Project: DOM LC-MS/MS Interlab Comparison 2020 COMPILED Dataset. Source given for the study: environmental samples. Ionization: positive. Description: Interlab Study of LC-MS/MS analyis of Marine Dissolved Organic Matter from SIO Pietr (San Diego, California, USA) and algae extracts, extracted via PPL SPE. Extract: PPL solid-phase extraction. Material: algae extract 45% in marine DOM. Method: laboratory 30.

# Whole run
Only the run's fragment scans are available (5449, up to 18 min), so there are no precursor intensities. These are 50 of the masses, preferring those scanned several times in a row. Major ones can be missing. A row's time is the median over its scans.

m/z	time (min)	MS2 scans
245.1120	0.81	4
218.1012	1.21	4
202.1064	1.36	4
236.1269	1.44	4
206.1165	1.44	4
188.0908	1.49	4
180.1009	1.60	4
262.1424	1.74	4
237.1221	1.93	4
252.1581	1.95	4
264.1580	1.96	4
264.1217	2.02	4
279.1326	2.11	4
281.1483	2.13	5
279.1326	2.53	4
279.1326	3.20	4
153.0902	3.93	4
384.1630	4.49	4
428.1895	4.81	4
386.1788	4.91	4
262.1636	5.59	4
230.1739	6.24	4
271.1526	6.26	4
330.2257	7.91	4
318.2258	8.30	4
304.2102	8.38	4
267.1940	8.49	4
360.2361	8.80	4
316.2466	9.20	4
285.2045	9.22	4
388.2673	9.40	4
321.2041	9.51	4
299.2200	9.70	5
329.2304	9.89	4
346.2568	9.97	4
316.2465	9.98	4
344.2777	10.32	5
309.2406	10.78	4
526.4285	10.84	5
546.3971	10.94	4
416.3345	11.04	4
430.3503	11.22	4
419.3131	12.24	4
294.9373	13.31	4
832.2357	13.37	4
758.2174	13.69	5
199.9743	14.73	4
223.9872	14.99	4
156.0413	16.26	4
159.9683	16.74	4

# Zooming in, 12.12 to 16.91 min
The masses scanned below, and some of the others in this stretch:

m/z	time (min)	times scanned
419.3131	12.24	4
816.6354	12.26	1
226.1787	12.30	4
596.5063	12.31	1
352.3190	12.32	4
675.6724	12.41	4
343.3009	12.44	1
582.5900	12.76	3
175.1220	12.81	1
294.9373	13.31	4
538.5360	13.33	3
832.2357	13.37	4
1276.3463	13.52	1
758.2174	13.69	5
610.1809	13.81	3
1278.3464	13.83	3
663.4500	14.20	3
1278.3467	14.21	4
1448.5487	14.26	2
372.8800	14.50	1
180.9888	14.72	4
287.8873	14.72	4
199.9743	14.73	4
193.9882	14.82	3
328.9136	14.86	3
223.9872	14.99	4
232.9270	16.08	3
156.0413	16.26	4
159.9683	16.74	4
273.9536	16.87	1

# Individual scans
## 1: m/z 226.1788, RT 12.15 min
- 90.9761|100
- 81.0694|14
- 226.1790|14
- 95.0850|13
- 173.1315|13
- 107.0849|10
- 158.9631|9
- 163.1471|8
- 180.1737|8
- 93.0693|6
Ion formula probably C13H24NO2+.

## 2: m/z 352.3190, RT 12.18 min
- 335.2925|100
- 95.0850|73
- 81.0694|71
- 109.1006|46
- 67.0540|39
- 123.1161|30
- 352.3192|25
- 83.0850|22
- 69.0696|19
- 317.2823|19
Tentatively the lipid FA 22:3 (C22H38O2, [M+NH4]+). Estimated probability 0.51.
Peak assignments: 67.0540 = C5H7+; 69.0696 = C5H9+; 81.0694 = C6H9+; 83.0850 = C6H11+; 95.0850 = C7H11+; 109.1006 = C8H13+; 123.1161 = C9H15+; 317.2823 = C22H37O+ loss of H2O + NH3; 335.2925 = C22H39O2+ loss of NH3; 352.3192 = C22H42NO2+ (precursor)

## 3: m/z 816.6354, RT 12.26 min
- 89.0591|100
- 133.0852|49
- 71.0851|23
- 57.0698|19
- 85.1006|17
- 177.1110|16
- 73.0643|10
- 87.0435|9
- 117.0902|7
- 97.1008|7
C42H90NO13+; most likely C42H86O13 as [M+NH4]+. No structure assigned. Estimated probability 0.98. Class: Organooxygen compounds.
Structure candidates for C42H86O13 [M+NH4]+, most likely first: CCCCCCCCCCCCCCCCCCOCCOCCOCCOCCOCCOCCOCCOCCOCCOCCOCCOCCO (49%); something else (51%)
Peak assignments: 57.0698 = C4H9+; 71.0851 = C5H11+; 73.0643 = C4H9O+; 85.1006 = C6H13+; 87.0435 = C4H7O2+; 89.0591 = C4H9O2+; 97.1008 = C7H13+; 117.0902 = C6H13O2+; 133.0852 = C6H13O3+; 177.1110 = C8H17O4+

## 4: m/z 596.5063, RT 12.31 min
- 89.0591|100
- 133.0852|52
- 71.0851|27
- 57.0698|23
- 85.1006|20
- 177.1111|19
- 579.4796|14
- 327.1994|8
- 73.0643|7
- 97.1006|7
C32H70NO8+; most likely C32H66O8 as [M+NH4]+. No structure assigned. Estimated probability 0.99.
Peak assignments: 57.0698 = C4H9+; 71.0851 = C5H11+; 73.0643 = C4H9O+; 85.1006 = C6H13+; 97.1006 = C7H13+; 327.1994 = C14H31O8+; 579.4796 = C32H67O8+ loss of NH3

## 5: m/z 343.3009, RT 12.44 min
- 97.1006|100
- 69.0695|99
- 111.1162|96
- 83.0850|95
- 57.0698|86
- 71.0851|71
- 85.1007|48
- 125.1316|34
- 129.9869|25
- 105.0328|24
Low-mass fragments fit 125.1316 C9H17+, 111.1162 C8H15+, 97.1006 C7H13+, 85.1007 C6H13+, 83.0850 C6H11+, 71.0851 C5H11+, 69.0695 C5H9+, 57.0698 C4H9+. Candidate ion formulas, none certain: C21H43OS+, score 0.12. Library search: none.

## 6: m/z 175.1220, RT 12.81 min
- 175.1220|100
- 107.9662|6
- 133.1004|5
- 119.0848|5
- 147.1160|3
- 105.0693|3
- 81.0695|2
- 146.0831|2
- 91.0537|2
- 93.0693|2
Composition C11H15N2+; not identified further. Estimated probability 0.99.
Peak assignments: 81.0695 = C6H9+ loss of C5H6N2; 91.0537 = C7H7+ loss of C4H8N2; 93.0693 = C7H9+ loss of C4H6N2; 105.0693 = C8H9+ loss of C3H6N2; 119.0848 = C9H11+ loss of C2H4N2; 133.1004 = C10H13+ loss of CH2N2; 146.0831 = C9H10N2+•; 175.1220 = C11H15N2+ (precursor)

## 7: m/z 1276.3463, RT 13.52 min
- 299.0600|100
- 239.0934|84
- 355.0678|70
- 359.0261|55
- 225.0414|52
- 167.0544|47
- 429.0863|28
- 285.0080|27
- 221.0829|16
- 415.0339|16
Likely siloxane background ion. Estimated probability 0.95.

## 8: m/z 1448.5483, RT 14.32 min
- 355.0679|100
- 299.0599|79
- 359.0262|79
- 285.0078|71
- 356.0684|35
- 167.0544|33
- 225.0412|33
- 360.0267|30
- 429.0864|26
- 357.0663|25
Likely siloxane background ion. Estimated probability 0.95.

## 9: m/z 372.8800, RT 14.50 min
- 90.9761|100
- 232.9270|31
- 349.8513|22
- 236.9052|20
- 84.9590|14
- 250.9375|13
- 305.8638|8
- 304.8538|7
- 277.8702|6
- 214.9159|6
Likely inorganic or metal-containing ion. Estimated probability 0.80.

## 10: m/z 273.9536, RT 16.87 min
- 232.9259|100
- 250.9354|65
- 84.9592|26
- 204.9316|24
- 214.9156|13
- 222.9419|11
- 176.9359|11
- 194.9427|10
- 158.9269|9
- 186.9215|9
Likely inorganic or metal-containing ion. Estimated probability 0.80.

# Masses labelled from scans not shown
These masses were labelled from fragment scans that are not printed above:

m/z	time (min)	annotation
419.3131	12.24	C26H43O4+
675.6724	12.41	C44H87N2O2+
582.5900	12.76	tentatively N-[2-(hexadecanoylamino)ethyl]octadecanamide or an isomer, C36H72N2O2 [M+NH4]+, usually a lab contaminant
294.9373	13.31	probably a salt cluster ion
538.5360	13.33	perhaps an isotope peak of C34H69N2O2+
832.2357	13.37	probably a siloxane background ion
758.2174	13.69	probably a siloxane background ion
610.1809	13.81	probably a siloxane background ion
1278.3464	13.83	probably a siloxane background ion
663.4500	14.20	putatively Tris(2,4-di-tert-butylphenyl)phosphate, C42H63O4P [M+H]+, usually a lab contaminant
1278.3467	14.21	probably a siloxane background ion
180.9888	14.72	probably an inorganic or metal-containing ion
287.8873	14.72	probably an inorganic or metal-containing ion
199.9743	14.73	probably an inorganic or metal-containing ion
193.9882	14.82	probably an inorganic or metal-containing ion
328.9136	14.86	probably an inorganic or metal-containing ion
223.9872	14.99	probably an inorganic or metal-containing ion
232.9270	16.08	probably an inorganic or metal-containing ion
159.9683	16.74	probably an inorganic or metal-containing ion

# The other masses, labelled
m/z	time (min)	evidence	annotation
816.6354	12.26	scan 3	probably C42H86O13 [M+NH4]+
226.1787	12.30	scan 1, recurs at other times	tentatively C13H24NO2+ (perhaps background, or a peak's tail)
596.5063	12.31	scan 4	probably C32H66O8 [M+NH4]+
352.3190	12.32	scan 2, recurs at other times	tentatively FA 22:3, C22H38O2 [M+NH4]+ (perhaps background, or a peak's tail)
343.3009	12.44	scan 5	no label
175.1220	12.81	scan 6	C11H15N2+
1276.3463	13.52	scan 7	probably a siloxane background ion
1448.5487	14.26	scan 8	probably a siloxane background ion
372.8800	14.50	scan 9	probably an inorganic or metal-containing ion
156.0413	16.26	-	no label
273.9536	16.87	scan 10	probably an inorganic or metal-containing ion